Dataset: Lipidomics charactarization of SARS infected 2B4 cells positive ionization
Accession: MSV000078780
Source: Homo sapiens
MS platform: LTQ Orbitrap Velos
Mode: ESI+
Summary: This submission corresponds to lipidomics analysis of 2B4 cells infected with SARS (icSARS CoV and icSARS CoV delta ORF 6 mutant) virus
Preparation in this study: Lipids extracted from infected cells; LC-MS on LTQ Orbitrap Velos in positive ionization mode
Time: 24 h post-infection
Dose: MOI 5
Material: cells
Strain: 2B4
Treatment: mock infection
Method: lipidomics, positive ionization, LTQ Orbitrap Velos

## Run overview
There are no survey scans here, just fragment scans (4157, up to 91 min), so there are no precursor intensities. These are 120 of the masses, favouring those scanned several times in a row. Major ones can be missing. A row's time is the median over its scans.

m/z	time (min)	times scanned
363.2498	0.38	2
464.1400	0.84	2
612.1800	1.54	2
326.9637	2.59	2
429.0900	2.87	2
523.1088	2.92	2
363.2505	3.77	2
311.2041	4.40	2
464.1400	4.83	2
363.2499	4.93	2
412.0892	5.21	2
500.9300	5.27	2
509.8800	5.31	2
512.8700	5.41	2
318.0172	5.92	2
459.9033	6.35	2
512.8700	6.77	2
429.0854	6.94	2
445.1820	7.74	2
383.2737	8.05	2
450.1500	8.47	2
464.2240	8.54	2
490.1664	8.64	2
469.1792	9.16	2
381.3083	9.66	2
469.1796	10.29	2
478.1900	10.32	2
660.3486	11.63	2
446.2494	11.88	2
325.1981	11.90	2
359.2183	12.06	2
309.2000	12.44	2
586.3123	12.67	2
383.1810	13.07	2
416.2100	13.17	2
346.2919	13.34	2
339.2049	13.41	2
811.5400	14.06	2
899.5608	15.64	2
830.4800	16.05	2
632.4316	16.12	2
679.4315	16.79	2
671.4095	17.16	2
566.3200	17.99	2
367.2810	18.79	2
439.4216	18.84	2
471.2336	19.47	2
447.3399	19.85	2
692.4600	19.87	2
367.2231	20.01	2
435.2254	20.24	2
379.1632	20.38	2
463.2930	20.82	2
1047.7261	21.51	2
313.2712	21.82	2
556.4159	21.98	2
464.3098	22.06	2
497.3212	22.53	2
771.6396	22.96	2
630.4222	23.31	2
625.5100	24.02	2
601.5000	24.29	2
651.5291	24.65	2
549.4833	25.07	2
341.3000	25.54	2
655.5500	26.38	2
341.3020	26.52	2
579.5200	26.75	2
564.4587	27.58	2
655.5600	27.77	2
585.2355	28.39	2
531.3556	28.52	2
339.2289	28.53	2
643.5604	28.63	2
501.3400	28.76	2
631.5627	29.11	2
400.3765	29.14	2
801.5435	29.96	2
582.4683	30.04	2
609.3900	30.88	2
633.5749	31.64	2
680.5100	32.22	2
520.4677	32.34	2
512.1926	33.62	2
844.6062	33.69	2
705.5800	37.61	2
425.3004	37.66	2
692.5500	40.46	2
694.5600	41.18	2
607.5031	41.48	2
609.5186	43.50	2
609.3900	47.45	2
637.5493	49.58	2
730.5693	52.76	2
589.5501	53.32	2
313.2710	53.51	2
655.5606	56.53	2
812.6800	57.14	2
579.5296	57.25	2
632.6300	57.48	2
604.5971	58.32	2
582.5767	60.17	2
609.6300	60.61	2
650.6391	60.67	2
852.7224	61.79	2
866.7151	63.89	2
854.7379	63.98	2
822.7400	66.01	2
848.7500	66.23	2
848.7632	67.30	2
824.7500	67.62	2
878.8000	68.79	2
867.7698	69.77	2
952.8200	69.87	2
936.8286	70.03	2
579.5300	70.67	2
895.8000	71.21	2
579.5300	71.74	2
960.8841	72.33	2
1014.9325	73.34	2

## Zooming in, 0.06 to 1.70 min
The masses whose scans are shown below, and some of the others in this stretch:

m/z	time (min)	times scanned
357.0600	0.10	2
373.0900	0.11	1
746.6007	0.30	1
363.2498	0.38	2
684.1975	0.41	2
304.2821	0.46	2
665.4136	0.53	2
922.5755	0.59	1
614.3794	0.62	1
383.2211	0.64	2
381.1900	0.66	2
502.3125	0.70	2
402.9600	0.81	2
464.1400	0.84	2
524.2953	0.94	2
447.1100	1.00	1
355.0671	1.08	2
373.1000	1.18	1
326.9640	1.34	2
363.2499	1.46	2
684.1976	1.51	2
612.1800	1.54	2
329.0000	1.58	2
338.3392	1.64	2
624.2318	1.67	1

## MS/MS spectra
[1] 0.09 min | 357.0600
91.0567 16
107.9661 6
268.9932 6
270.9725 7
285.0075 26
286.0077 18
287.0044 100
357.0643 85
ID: Likely inorganic or metal-containing ion. A better scan would help confirm this.

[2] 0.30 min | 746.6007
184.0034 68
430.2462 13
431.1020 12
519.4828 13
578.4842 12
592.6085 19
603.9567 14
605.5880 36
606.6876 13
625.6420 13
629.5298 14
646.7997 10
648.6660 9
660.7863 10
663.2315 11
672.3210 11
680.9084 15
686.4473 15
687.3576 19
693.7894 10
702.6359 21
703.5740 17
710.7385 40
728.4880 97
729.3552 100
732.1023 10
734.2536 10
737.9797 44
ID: Best ion formula, uncertain: C42H85NO7P+. Some main peaks are unassigned, so the spectrum may be mixed.

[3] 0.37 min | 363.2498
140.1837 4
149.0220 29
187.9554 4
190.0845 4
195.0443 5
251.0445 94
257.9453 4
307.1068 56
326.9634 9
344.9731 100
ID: Best ion formula, uncertain: C22H35O4+. Some main peaks are unassigned, so the spectrum may be mixed.

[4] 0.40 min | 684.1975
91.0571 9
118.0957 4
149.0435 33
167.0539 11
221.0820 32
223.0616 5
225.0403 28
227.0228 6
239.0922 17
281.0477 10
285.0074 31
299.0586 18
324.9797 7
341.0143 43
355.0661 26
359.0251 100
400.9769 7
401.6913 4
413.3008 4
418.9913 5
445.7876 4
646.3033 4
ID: Likely siloxane background ion.

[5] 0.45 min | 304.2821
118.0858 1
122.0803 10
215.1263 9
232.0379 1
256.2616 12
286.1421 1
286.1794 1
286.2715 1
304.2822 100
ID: [M+H]+ of C17H37NO3; a weak lead is N,N-bis(2-hydroxyethyl)tridecan-1-amine oxide, CCCCCCCCCCCCC[N+]([O-])(CCO)CCO or something close to it. Likely class: Organonitrogen compounds.
Ranked candidates for C17H37NO3 [M+H]+:
  N,N-bis(2-hydroxyethyl)tridecan-1-amine oxide, CCCCCCCCCCCCC[N+]([O-])(CCO)CCO (0.37)
  other (0.63)
Peak formulas, by exact mass:
  m/z 118.0858 C5H12NO2+ (C12H26O lost)
  m/z 122.0803 C4H12NO3+ (C13H26 lost)
  m/z 256.2616 C16H34NO+ (CH4O2 lost)
  m/z 286.2715 C17H36NO2+ (H2O lost)
  m/z 304.2822 C17H38NO3+ precursor

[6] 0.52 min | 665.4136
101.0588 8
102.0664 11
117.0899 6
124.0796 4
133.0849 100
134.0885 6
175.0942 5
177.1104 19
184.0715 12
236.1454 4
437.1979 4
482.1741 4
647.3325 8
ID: Small ions: 133.0849 C6H13O3+, 117.0899 C6H13O2+, 101.0588 C5H9O2+. Formula: undetermined. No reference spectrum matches.

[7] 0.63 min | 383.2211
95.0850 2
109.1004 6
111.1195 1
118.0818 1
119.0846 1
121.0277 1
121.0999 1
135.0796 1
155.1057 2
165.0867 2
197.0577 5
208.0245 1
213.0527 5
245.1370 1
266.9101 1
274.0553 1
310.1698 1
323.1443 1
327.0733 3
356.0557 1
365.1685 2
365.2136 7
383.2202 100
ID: Small ions: 155.1057 C9H15O2+, 135.0796 C9H11O+, 121.0999 C9H13+, 119.0846 C9H11+, 109.1004 C8H13+, 95.0850 C7H11+. Formula: undetermined. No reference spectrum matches.

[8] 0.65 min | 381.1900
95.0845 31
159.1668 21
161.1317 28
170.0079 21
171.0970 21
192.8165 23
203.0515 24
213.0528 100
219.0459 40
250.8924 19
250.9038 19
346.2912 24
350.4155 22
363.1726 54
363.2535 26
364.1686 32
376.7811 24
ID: Small ions: 170.0079 C6H4NO5+, 161.1317 C12H17+, 95.0845 C7H11+. Formula: undetermined. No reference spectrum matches.

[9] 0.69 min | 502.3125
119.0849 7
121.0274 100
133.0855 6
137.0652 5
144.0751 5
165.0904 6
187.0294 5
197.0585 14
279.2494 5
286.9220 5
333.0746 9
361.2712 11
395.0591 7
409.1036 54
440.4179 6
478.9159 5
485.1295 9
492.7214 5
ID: Small ions: 165.0904 C10H13O2+, 144.0751 C5H10N3O2+, 133.0855 C6H13O3+, 119.0849 C9H11+. Formula: undetermined. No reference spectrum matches.

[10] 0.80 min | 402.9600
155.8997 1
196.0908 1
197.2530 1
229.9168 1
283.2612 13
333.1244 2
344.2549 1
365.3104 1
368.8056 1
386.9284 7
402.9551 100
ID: Likely inorganic or metal-containing ion. A better scan would help confirm this.

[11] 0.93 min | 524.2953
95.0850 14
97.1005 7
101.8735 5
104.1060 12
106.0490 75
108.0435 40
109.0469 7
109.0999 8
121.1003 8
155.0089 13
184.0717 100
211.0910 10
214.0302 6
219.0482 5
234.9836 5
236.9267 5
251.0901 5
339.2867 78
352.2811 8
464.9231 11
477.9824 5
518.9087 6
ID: Lipid LPS 18:1 (C24H46NO9P, [M+H]+); chains and positions are not fixed.
Peak formulas, by exact mass:
  m/z 95.0850 C7H11+
  m/z 97.1005 C7H13+
  m/z 104.1060 C5H14NO+
  m/z 106.0490 C3H8NO3+
  m/z 108.0435 C6H6NO+
  m/z 109.0999 C8H13+
  m/z 121.1003 C9H13+
  m/z 155.0089 C3H8O5P+
  m/z 184.0717 C5H15NO4P+
  m/z 251.0901 C13H15O5+
  m/z 339.2867 C21H39O3+ (C3H8NO6P lost)
  m/z 352.2811 C21H38NO3+ (C3H9O6P lost)

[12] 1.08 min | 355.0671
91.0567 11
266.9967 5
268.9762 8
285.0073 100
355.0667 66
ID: Likely siloxane background ion.

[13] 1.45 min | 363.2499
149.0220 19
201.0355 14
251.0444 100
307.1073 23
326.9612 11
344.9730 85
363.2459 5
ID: Best ion formula, uncertain: C22H35O4+. Some main peaks are unassigned, so the spectrum may be mixed.

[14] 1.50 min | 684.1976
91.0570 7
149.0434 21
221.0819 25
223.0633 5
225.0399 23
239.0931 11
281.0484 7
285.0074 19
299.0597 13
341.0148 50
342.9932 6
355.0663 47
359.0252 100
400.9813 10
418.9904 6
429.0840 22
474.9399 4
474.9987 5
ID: Likely siloxane background ion.

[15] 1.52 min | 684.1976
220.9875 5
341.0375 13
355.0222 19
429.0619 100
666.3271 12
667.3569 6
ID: Likely siloxane background ion. A better scan would help confirm this.

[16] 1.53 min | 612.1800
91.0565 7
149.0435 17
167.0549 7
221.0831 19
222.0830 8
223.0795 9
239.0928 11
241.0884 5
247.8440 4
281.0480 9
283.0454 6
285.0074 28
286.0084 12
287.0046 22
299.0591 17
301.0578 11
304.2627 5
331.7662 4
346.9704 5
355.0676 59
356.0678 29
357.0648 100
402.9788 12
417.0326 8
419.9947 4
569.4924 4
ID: Likely siloxane background ion. A better scan would help confirm this.

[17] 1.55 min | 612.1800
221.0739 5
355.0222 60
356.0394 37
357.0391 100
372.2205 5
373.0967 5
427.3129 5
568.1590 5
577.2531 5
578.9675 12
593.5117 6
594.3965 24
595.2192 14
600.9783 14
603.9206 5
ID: Likely siloxane background ion. A better scan would help confirm this.

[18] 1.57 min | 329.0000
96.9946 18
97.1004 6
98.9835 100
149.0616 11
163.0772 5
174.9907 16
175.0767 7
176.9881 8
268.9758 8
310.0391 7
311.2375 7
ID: [M+K]+ of C10H14N2O4S2; a weak lead is sultiame, NS(=O)(=O)c1ccc(N2CCCCS2(=O)=O)cc1 or something close to it.
Ranked candidates for C10H14N2O4S2 [M+K]+:
  sultiame, NS(=O)(=O)c1ccc(N2CCCCS2(=O)=O)cc1 (0.43)
  other (0.57)
Peak formulas, by exact mass:
  m/z 96.9946 CH5O3S+
  m/z 97.1004 C7H13+
  m/z 98.9835 C2H4KO2+
  m/z 149.0616 C6H13O2S+ (C4HKN2O2S lost)

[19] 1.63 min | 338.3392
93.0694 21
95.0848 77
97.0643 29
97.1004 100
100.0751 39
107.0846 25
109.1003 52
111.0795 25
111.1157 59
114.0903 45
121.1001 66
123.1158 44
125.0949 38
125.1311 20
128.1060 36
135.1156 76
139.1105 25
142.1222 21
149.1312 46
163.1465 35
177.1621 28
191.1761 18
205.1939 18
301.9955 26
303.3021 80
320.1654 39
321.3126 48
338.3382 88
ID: Likely formula C22H43NO ([M+H]+, ion C22H44NO+). Likely class: Fatty Acyls.
Peak formulas, by exact mass:
  m/z 93.0694 C7H9+
  m/z 95.0848 C7H11+
  m/z 97.0643 C6H9O+
  m/z 97.1004 C7H13+
  m/z 100.0751 C5H10NO+
  m/z 107.0846 C8H11+
  m/z 109.1003 C8H13+
  m/z 111.0795 C7H11O+
  m/z 111.1157 C8H15+
  m/z 114.0903 C6H12NO+
  m/z 121.1001 C9H13+
  m/z 123.1158 C9H15+
  m/z 125.0949 C8H13O+
  m/z 125.1311 C9H17+
  m/z 128.1060 C7H14NO+
  m/z 135.1156 C10H15+
  m/z 139.1105 C9H15O+ (C13H29N lost)
  m/z 142.1222 C8H16NO+ (C14H28 lost)
  m/z 149.1312 C11H17+
  m/z 163.1465 C12H19+
  m/z 177.1621 C13H21+
  m/z 303.3021 C22H39+ (H2O + NH3 lost)
  m/z 321.3126 C22H41O+ (NH3 lost)
  m/z 338.3382 C22H44NO+ precursor

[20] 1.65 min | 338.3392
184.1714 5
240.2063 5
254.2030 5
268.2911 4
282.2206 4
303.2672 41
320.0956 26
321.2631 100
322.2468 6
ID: The ion is C22H44NO+. A better scan would help confirm this. Some main peaks are unassigned, so the spectrum may be mixed.

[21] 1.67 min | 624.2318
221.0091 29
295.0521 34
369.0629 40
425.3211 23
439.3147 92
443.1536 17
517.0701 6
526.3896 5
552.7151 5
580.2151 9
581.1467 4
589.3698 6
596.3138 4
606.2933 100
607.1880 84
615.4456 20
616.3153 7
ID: Likely siloxane background ion. A better scan would help confirm this.

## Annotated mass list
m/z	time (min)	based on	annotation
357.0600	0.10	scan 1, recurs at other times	probably an inorganic or metal-containing ion (perhaps background, or a peak's tail)
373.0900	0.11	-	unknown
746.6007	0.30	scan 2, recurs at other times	tentatively C42H85NO7P+ (the spectrum may be mixed) (perhaps background, or a peak's tail)
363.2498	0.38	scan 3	tentatively C22H35O4+ (the spectrum may be mixed)
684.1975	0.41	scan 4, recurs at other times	probably a siloxane background ion (perhaps background, or a peak's tail)
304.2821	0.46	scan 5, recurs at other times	tentatively N,N-bis(2-hydroxyethyl)tridecan-1-amine oxide or an isomer, C17H37NO3 [M+H]+, usually a lab contaminant (perhaps background, or a peak's tail)
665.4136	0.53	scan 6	unknown
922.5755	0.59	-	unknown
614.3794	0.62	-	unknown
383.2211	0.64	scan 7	unknown
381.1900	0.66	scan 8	unknown
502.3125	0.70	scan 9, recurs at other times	unknown (perhaps background, or a peak's tail)
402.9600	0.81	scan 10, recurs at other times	probably an inorganic or metal-containing ion (perhaps background, or a peak's tail)
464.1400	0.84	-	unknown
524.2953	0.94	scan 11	LPS 18:1, C24H46NO9P [M+H]+
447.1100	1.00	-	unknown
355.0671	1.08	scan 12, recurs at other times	probably a siloxane background ion (perhaps background, or a peak's tail)
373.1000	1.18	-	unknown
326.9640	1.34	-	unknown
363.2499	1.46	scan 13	tentatively C22H35O4+ (the spectrum may be mixed)
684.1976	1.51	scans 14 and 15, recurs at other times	probably a siloxane background ion (perhaps background, or a peak's tail)
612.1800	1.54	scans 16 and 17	probably a siloxane background ion
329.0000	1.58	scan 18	tentatively sultiame or an isomer, C10H14N2O4S2 [M+K]+
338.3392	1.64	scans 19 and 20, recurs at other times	probably C22H43NO [M+H]+ (perhaps background, or a peak's tail)
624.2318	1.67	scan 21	probably a siloxane background ion